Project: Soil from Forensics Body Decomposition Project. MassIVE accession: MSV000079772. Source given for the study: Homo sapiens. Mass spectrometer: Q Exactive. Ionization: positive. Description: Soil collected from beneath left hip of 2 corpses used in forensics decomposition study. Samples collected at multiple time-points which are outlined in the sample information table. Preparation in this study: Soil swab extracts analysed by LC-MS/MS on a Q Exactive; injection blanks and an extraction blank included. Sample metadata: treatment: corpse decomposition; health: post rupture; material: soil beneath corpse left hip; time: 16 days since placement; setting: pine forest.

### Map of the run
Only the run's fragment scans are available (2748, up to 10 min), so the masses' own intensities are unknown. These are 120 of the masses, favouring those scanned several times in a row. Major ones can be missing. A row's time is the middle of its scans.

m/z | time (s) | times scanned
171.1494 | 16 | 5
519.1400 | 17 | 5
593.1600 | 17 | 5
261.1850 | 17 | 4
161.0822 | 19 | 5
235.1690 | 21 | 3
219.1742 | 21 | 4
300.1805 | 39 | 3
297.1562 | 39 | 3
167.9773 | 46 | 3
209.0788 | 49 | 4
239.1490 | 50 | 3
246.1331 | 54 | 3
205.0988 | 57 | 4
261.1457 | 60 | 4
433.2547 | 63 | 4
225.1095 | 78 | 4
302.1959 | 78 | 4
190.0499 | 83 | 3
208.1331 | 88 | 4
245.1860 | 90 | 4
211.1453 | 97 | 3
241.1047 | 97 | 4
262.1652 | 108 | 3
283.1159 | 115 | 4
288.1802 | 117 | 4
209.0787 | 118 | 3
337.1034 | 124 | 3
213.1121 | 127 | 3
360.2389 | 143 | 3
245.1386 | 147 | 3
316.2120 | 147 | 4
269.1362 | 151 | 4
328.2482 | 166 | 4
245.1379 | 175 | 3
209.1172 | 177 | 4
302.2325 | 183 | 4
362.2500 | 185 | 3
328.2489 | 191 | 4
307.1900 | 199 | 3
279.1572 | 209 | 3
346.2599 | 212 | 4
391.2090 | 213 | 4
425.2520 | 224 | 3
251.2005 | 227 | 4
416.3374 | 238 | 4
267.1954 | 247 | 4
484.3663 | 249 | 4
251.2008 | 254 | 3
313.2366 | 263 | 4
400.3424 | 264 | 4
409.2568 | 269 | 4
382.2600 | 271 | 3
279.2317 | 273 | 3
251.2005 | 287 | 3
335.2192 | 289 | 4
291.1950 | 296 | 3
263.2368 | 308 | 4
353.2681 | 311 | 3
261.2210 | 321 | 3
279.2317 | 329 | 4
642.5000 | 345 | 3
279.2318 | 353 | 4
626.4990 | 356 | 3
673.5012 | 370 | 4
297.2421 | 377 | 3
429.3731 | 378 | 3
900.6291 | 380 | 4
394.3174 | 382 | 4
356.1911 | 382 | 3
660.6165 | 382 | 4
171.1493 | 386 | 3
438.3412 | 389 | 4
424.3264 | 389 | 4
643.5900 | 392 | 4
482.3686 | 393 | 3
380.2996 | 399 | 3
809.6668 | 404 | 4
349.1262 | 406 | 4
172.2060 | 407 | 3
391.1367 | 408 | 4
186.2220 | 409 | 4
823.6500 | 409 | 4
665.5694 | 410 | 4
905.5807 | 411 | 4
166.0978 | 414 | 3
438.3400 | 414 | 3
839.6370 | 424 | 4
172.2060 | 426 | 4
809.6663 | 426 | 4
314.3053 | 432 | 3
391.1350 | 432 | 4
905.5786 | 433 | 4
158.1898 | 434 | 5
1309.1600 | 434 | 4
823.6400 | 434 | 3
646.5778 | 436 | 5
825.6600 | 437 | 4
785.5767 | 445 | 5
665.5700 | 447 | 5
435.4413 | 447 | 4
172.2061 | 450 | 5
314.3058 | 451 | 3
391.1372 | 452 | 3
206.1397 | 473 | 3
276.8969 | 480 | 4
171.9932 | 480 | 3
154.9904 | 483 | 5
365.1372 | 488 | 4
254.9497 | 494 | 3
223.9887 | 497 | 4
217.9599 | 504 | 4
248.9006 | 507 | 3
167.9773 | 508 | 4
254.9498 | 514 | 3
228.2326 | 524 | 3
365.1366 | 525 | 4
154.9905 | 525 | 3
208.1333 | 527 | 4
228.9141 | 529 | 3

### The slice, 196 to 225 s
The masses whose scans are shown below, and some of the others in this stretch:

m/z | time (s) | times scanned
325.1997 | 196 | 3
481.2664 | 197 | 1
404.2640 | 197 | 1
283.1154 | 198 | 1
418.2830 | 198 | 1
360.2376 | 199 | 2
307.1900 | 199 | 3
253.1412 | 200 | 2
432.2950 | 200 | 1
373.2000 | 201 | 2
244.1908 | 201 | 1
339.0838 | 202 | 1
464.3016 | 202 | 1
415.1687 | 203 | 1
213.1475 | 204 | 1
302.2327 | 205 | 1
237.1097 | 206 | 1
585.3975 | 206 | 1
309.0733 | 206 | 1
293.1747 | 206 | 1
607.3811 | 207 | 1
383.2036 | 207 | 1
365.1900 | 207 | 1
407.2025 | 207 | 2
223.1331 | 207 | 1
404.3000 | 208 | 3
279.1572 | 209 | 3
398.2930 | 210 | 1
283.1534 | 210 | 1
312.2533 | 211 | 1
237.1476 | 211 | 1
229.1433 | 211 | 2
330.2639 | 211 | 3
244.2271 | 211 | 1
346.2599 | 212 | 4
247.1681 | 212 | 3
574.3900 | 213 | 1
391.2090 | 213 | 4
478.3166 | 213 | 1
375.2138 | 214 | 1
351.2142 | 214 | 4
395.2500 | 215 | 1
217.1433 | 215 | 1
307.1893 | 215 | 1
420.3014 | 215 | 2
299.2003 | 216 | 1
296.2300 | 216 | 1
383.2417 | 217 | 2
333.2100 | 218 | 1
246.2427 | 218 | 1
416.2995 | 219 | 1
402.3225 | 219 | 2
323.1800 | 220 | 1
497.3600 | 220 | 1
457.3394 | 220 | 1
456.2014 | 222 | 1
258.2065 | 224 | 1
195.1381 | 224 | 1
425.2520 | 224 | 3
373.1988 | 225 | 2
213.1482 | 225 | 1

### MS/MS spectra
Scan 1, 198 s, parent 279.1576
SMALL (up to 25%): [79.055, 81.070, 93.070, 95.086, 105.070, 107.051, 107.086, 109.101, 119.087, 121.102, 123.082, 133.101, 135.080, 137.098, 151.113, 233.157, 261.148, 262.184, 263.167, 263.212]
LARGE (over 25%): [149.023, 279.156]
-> Ion formula probably C14H24NaO4+. Another ion of the same compound would help confirm this.

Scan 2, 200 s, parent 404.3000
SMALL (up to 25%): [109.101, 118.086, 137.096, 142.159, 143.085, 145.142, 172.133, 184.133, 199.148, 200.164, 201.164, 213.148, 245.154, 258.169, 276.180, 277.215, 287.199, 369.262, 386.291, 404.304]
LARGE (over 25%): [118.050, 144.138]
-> Best formula C21H41NO6 as [M+H]+; not identified further.
Peaks:
- 109.101 C8H13+
- 118.050 C4H8NO3+
- 118.086 C5H12NO2+
- 137.096 C9H13O+
- 142.159 C9H20N+
- 143.085 C11H11+
- 144.138 C8H18NO+
- 172.133 C9H18NO2+
- 184.133 C10H18NO2+
- 199.148 C15H19+
- 200.164 C11H22NO2+
- 201.164 C15H21+
- 213.148 C12H21O3+
- 258.169 C13H24NO4+
- 276.180 C13H26NO5+
- 386.291 C21H40NO5+ (H2O lost)
- 404.304 C21H42NO6+ (precursor)

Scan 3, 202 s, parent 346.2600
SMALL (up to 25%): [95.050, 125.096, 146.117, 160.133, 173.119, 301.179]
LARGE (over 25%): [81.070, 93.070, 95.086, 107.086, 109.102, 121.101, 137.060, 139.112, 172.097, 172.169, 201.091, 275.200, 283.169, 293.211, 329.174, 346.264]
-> Fragments with one fitting formula: 146.117 C7H16NO2+, 139.112 C9H15O+, 125.096 C8H13O+, 109.102 C8H13+, 107.086 C8H11+, 95.086 C7H11+, 95.050 C6H7O+, 93.070 C7H9+, 81.070 C6H9+.

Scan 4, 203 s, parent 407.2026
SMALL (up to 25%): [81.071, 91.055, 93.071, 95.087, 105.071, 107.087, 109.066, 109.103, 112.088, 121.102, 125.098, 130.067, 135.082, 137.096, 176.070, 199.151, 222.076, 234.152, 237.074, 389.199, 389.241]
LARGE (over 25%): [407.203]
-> Fragments with one fitting formula: 137.096 C9H13O+.

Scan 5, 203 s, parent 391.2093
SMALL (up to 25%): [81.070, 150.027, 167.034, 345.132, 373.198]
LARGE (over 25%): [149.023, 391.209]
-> Ion formula probably C20H32NaO6+.
Peaks:
- 149.023 C8H5O3+
- 167.034 C8H7O4+
- 391.209 C20H32NaO6+ (precursor)

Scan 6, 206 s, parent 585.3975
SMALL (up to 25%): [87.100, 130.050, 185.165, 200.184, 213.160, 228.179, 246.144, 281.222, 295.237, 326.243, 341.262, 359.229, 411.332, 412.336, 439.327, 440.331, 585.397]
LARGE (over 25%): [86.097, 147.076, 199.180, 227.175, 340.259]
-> Ion C28H53N6O7+, likely [M+H]+ of C28H52N6O7; structure open. Class: Carboxylic acids and derivatives.
Peaks:
- 86.097 C5H12N+
- 130.050 C5H8NO3+
- 147.076 C5H11N2O3+
- 185.165 C10H21N2O+
- 199.180 C11H23N2O+
- 213.160 C11H21N2O2+
- 227.175 C12H23N2O2+
- 246.144 C10H20N3O4+
- 340.259 C18H34N3O3+
- 359.229 C16H31N4O5+
- 411.332 C22H43N4O3+
- 439.327 C23H43N4O4+
- 585.397 C28H53N6O7+ (precursor)

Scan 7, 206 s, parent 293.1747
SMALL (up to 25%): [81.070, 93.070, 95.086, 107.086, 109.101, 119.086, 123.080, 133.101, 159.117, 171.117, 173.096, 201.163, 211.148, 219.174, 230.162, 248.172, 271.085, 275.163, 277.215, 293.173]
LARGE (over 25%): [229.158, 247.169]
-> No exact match. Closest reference: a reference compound, CC(C(=O)O)=C1CCC2(C)CCC(O)C(C)C2C1=O ([M+H]+ 267.1591), shifted by +26.0157 (+C2H2). (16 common, 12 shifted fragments) Formula C17H24O4, [M+H]+. The link is tentative.
Peaks:
- 81.070 C6H9+
- 93.070 C7H9+
- 95.086 C7H11+
- 107.086 C8H11+
- 109.101 C8H13+
- 119.086 C9H11+
- 123.080 C8H11O+
- 159.117 C12H15+
- 171.117 C13H15+
- 173.096 C12H13O+
- 201.163 C15H21+ (C2H4O4 lost)
- 211.148 C16H19+
- 219.174 C15H23O+ (C2H2O3 lost)
- 229.158 C16H21O+ (CH2O2 + H2O lost)
- 247.169 C16H23O2+ (CH2O2 lost)
- 293.173 C17H25O4+ (precursor)

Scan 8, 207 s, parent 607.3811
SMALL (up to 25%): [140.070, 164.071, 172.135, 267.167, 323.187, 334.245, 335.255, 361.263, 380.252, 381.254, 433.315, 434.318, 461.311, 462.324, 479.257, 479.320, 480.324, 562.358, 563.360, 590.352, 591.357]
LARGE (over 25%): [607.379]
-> Appears at about the same time as scan 6, and the two masses fit one molecule, C28H52N6O7, as [M+H]+ there and [M+Na]+ here. So this ion is probably C28H52N6NaO7+.
Peaks:
- 164.071 C9H10NO2+
- 323.187 C19H23N4O+
- 334.245 C14H32N5O4+
- 461.311 C23H42N4NaO4+
- 562.358 C27H49N5NaO6+ (CH3NO lost)
- 590.352 C28H49N5NaO7+ (NH3 lost)
- 607.379 C28H52N6NaO7+ (precursor)

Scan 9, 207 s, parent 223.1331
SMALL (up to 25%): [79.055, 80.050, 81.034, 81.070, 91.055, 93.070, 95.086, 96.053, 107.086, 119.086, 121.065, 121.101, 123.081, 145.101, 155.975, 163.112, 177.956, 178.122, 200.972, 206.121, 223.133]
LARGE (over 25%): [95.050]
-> Composition C13H19O3+; not identified further.
Peaks:
- 79.055 C6H7+
- 81.034 C5H5O+
- 81.070 C6H9+
- 91.055 C7H7+
- 93.070 C7H9+
- 95.050 C6H7O+
- 95.086 C7H11+
- 107.086 C8H11+
- 119.086 C9H11+
- 121.065 C8H9O+
- 123.081 C8H11O+
- 145.101 C11H13+ (C2H6O3 lost)
- 163.112 C11H15O+ (C2H4O2 lost)
- 223.133 C13H19O3+ (precursor)

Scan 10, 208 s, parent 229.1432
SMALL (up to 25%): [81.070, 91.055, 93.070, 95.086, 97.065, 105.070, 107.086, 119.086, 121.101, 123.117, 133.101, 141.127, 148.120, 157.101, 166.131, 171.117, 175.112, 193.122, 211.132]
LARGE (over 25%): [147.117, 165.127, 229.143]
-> [M+H]+ of C12H20O4. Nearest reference: FA 12:2;O2; the fit is partial. Class: fatty acid.
Peaks:
- 81.070 C6H9+
- 91.055 C7H7+
- 93.070 C7H9+
- 95.086 C7H11+
- 97.065 C6H9O+
- 105.070 C8H9+
- 107.086 C8H11+
- 119.086 C9H11+
- 123.117 C9H15+
- 147.117 C11H15+
- 157.101 C12H13+
- 165.127 C11H17O+ (CH2O2 + H2O lost)
- 175.112 C12H15O+ (3 H2O lost)
- 193.122 C12H17O2+ (2 H2O lost)
- 229.143 C12H21O4+ (precursor)

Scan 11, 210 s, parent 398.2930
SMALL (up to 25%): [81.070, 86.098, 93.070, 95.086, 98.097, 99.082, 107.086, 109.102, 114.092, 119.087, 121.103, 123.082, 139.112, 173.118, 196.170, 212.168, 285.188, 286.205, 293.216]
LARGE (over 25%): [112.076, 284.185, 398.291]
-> Fragments with one fitting formula: 173.118 C9H17O3+, 139.112 C9H15O+, 114.092 C6H12NO+, 112.076 C6H10NO+, 109.102 C8H13+, 107.086 C8H11+, 98.097 C6H12N+, 95.086 C7H11+, 93.070 C7H9+, 81.070 C6H9+.

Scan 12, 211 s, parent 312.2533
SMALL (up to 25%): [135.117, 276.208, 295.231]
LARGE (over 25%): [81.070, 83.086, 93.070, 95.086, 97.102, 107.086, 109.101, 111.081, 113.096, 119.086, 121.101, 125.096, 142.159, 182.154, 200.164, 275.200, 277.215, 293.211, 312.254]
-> Composition C18H34NO3+; not identified further.
Peaks:
- 81.070 C6H9+
- 83.086 C6H11+
- 93.070 C7H9+
- 95.086 C7H11+
- 97.102 C7H13+
- 107.086 C8H11+
- 109.101 C8H13+
- 111.081 C7H11O+
- 113.096 C7H13O+
- 119.086 C9H11+
- 125.096 C8H13O+
- 182.154 C11H20NO+
- 200.164 C11H22NO2+
- 276.208 C18H28O2+•
- 312.254 C18H34NO3+ (precursor)

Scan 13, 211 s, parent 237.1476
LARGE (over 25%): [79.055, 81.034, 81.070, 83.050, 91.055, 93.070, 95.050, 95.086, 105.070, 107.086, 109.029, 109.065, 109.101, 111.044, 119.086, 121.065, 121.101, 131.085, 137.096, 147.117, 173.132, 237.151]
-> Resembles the [M+H]+ spectrum of 8-[3-oxo-2-[(E)-pent-2-enyl]cyclopenten-1-yl]octanoic acid (CCC=CCC1=C(CCCCCCCC(=O)O)CCC1=O, m/z 293.2111); the precursor differs by -C4H8. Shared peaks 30, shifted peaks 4. That gives C14H20O3 ([M+H]+). Treat the relationship as a lead only.
Peaks:
- 79.055 C6H7+
- 81.034 C5H5O+
- 81.070 C6H9+
- 91.055 C7H7+
- 93.070 C7H9+
- 95.050 C6H7O+
- 95.086 C7H11+
- 105.070 C8H9+
- 107.086 C8H11+
- 109.065 C7H9O+
- 109.101 C8H13+
- 119.086 C9H11+
- 121.065 C8H9O+
- 131.085 C10H11+
- 137.096 C9H13O+
- 147.117 C11H15+ (C3H6O3 lost)
- 173.132 C13H17+ (CH2O2 + H2O lost)
- 237.151 C14H21O3+ (precursor)

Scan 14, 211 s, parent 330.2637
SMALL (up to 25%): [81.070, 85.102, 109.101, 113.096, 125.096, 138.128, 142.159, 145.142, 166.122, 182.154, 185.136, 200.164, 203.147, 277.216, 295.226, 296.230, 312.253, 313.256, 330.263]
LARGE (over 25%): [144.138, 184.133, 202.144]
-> Composition C18H36NO4+; not identified further.
Peaks:
- 109.101 C8H13+
- 142.159 C9H20N+
- 144.138 C8H18NO+
- 166.122 C10H16NO+
- 182.154 C11H20NO+
- 184.133 C10H18NO2+
- 200.164 C11H22NO2+
- 202.144 C10H20NO3+
- 312.253 C18H34NO3+ (H2O lost)
- 330.263 C18H36NO4+ (precursor)

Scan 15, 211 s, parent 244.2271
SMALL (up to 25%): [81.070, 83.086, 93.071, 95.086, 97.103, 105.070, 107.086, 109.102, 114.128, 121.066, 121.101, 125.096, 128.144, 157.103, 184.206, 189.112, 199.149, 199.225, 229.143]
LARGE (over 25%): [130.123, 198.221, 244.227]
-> Ion C14H30NO2+, likely [M+H]+ of C14H29NO2; structure open.
Ranked candidates for C14H29NO2 [M+H]+:
- CCCCCCCCNC(C(=O)O)C(C)CC: 18%
- 2-Amino-tetradecanoic acid, CCCCCCCCCCCCC(N)C(=O)O: 17%
- CCCCCCNC(CCCCCC)C(=O)O (in silico): 6%
- 4-methyl-2-(octylamino)pentanoic acid, CCCCCCCCNC(CC(C)C)C(=O)O: 6%
- not listed: 53%
Peaks:
- 81.070 C6H9+
- 83.086 C6H11+
- 95.086 C7H11+
- 105.070 C8H9+
- 107.086 C8H11+
- 109.102 C8H13+
- 114.128 C7H16N+
- 125.096 C8H13O+
- 128.144 C8H18N+
- 130.123 C7H16NO+
- 184.206 C12H26N+ (C2H4O2 lost)
- 198.221 C13H28N+ (CH2O2 lost)
- 244.227 C14H30NO2+ (precursor)

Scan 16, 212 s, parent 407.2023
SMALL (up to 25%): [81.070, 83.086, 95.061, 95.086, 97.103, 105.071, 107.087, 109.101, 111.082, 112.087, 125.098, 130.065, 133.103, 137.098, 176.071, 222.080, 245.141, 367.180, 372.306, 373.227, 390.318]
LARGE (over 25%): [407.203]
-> Fragments with one fitting formula: 130.065 C9H8N+, 112.087 C5H10N3+, 109.101 C8H13+, 95.086 C7H11+, 95.061 C5H7N2+, 83.086 C6H11+, 81.070 C6H9+. Often a marker: 130.065 (indole methylene); isomers are possible.

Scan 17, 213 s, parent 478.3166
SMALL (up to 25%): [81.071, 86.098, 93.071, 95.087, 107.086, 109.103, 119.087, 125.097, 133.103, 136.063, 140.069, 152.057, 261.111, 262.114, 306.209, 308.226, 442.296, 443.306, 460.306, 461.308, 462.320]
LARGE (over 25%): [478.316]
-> Losses from the precursor: 2 H2O to 442.296. Fragments with one fitting formula: 107.086 C8H11+.

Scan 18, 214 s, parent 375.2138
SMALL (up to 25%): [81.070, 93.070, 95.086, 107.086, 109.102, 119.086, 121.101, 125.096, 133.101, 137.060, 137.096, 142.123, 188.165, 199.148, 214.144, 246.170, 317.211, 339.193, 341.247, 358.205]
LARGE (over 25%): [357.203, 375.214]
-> Composition C20H32NaO5+; not identified further.
Ranked candidates for C20H32O5 [M+Na]+:
- Thromboxane A2, CCCCCC(O)C=CC1OC2CC(O2)C1CC=CCCCC(=O)O: 10%
- 15-keto Prostaglandin E1, CCCCCC(=O)C=CC1C(O)CC(=O)C1CCCCCCC(=O)O: 6%
- 15-keto-PGF2alpha (LMFA03010026), CCCCCC(=O)C=CC1C(O)CC(O)C1CC=CCCCC(=O)O: 4%
- not listed: 80%
Peaks:
- 81.070 C6H9+
- 93.070 C7H9+
- 95.086 C7H11+
- 107.086 C8H11+
- 109.102 C8H13+
- 119.086 C9H11+
- 125.096 C8H13O+
- 137.060 C8H9O2+
- 137.096 C9H13O+
- 199.148 C15H19+
- 317.211 C20H29O3+
- 357.203 C20H30NaO4+ (H2O lost)
- 375.214 C20H32NaO5+ (precursor)

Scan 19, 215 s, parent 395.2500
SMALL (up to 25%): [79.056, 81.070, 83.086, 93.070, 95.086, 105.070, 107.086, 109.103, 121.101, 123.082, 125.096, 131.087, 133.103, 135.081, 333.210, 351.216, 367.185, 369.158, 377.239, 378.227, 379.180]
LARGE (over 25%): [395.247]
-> Fragments with one fitting formula: 135.081 C9H11O+, 125.096 C8H13O+, 107.086 C8H11+, 105.070 C8H9+, 95.086 C7H11+, 93.070 C7H9+, 83.086 C6H11+, 81.070 C6H9+.

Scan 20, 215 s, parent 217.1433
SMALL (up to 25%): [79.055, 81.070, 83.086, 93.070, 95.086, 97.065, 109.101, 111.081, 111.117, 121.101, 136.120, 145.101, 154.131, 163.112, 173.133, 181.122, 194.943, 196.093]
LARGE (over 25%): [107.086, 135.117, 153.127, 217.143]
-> [M+H]+ of C11H20O4, probably Undecanedioic acid, O=C(O)CCCCCCCCCC(=O)O. Class: Fatty Acyls.
Ranked candidates for C11H20O4 [M+H]+:
- Undecanedioic acid, O=C(O)CCCCCCCCCC(=O)O: 75%
- not listed: 25%
Peaks:
- 79.055 C6H7+
- 81.070 C6H9+
- 83.086 C6H11+
- 93.070 C7H9+
- 95.086 C7H11+
- 97.065 C6H9O+
- 107.086 C8H11+
- 109.101 C8H13+
- 111.081 C7H11O+
- 111.117 C8H15+
- 145.101 C11H13+
- 153.127 C10H17O+ (CH2O2 + H2O lost)
- 163.112 C11H15O+ (3 H2O lost)
- 181.122 C11H17O2+ (2 H2O lost)
- 217.143 C11H21O4+ (precursor)

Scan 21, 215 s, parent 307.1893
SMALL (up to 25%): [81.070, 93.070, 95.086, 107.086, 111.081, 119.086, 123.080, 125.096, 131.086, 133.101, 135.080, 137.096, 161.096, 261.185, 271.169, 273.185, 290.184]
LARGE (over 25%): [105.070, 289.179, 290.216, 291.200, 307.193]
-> Losses from the precursor: H2O to 289.179, 2 H2O to 271.169, CH2O2 to 261.185. Fragments with one fitting formula: 137.096 C9H13O+, 135.080 C9H11O+, 131.086 C10H11+, 125.096 C8H13O+, 123.080 C8H11O+, 119.086 C9H11+, 111.081 C7H11O+, 107.086 C8H11+, 105.070 C8H9+, 95.086 C7H11+, 93.070 C7H9+, 81.070 C6H9+.

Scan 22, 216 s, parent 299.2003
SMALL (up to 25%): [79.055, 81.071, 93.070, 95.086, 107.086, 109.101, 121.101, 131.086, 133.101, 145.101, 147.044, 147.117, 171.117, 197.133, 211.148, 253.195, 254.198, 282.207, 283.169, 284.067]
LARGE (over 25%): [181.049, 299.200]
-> Ion formula probably C20H27O2+.

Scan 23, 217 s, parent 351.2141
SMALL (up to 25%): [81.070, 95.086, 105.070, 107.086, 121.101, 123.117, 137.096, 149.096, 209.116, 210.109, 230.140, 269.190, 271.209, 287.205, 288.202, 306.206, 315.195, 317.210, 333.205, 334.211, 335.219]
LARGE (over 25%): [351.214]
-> Ion formula probably C18H32NaO5+.
Peaks:
- 81.070 C6H9+
- 95.086 C7H11+
- 105.070 C8H9+
- 107.086 C8H11+
- 123.117 C9H15+
- 137.096 C9H13O+
- 149.096 C10H13O+
- 333.205 C18H30NaO4+ (H2O lost)
- 351.214 C18H32NaO5+ (precursor)

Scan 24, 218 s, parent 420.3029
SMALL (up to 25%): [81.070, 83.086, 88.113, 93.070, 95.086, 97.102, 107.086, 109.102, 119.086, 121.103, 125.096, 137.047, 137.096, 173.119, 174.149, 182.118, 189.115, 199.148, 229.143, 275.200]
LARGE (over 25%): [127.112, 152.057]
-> Fragments with one fitting formula: 137.096 C9H13O+, 127.112 C8H15O+, 125.096 C8H13O+, 119.086 C9H11+, 109.102 C8H13+, 107.086 C8H11+, 97.102 C7H13+, 95.086 C7H11+, 93.070 C7H9+, 88.113 C5H14N+, 83.086 C6H11+, 81.070 C6H9+.

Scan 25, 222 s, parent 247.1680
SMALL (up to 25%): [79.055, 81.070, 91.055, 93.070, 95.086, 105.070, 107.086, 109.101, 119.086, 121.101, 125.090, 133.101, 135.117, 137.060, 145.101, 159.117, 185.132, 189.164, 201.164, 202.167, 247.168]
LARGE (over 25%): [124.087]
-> The ion at 124.087 would be the monomer if this is a proton-bound dimer. Losses from the precursor: CH2O2 to 201.164. Fragments with one fitting formula: 145.101 C11H13+, 124.087 C6H10N3+, 107.086 C8H11+, 93.070 C7H9+, 81.070 C6H9+.

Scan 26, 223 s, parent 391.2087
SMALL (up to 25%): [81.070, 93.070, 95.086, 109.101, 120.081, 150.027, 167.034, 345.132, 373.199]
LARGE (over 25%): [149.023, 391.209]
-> Ion formula probably C20H32NaO6+. This scan alone may not settle the call.
Peaks:
- 149.023 C8H5O3+
- 167.034 C8H7O4+
- 391.209 C20H32NaO6+ (precursor)

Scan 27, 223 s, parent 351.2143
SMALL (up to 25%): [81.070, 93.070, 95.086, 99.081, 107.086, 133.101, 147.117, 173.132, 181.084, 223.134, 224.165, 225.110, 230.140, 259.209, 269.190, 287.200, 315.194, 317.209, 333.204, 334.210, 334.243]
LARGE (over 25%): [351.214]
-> Ion formula probably C18H32NaO5+.
Peaks:
- 81.070 C6H9+
- 93.070 C7H9+
- 95.086 C7H11+
- 99.081 C6H11O+
- 107.086 C8H11+
- 147.117 C11H15+
- 173.132 C13H17+
- 181.084 C8H14NaO3+
- 223.134 C13H19O3+
- 225.110 C10H18NaO4+
- 333.204 C18H30NaO4+ (H2O lost)
- 351.214 C18H32NaO5+ (precursor)

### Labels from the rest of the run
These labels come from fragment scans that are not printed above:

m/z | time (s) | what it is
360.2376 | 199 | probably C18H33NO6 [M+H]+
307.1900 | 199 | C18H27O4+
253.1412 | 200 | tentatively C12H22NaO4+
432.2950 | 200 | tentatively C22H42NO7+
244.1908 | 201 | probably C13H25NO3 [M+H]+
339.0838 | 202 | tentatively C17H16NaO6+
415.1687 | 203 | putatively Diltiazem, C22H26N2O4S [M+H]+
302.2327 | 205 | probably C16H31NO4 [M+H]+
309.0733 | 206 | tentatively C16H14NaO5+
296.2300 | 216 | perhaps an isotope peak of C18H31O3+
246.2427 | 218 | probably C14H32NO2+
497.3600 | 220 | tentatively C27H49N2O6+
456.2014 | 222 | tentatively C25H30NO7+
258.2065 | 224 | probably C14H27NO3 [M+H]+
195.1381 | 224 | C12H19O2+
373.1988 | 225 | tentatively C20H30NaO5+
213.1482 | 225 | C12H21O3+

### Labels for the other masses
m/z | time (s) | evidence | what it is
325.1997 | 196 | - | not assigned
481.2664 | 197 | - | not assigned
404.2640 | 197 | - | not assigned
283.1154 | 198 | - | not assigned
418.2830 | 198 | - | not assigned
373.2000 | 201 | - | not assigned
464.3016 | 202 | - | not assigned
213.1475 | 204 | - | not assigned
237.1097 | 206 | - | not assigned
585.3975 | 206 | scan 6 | probably C28H52N6O7 [M+H]+
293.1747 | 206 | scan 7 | probably C17H24O4 [M+H]+
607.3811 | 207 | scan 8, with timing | probably [M+Na]+ of the molecule that gives 585.3975 (C28H52N6O7)
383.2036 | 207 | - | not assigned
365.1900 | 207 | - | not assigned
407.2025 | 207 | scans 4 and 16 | not assigned
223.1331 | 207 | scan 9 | C13H19O3+
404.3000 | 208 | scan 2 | probably C21H41NO6 [M+H]+
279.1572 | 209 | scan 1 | tentatively C14H24NaO4+
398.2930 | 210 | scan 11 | not assigned
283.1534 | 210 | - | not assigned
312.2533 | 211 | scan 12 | C18H34NO3+
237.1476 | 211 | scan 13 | probably C14H20O3 [M+H]+
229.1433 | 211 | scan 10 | tentatively FA 12:2;O2 or an isomer, C12H20O4 [M+H]+
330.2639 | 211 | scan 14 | C18H36NO4+
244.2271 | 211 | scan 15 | probably C14H29NO2 [M+H]+
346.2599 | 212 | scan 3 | not assigned
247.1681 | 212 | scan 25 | not assigned
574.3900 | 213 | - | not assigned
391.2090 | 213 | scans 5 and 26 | tentatively C20H32NaO6+
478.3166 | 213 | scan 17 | not assigned
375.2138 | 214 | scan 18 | C20H32NaO5+
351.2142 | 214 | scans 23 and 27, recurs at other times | tentatively C18H32NaO5+ (perhaps background, or a peak's tail)
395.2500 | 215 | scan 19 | not assigned
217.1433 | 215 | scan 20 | likely Undecanedioic acid, C11H20O4 [M+H]+
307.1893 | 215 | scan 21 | not assigned
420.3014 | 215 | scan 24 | not assigned
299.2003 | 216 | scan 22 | tentatively C20H27O2+
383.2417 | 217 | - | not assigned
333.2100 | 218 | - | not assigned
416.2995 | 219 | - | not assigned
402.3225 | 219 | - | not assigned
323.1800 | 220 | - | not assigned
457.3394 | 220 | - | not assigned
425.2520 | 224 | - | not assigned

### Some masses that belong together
- At 206 s, 2 masses probably come from one molecule, C28H52N6O7: 585.3975 [M+H]+ and 607.3811 [M+Na]+.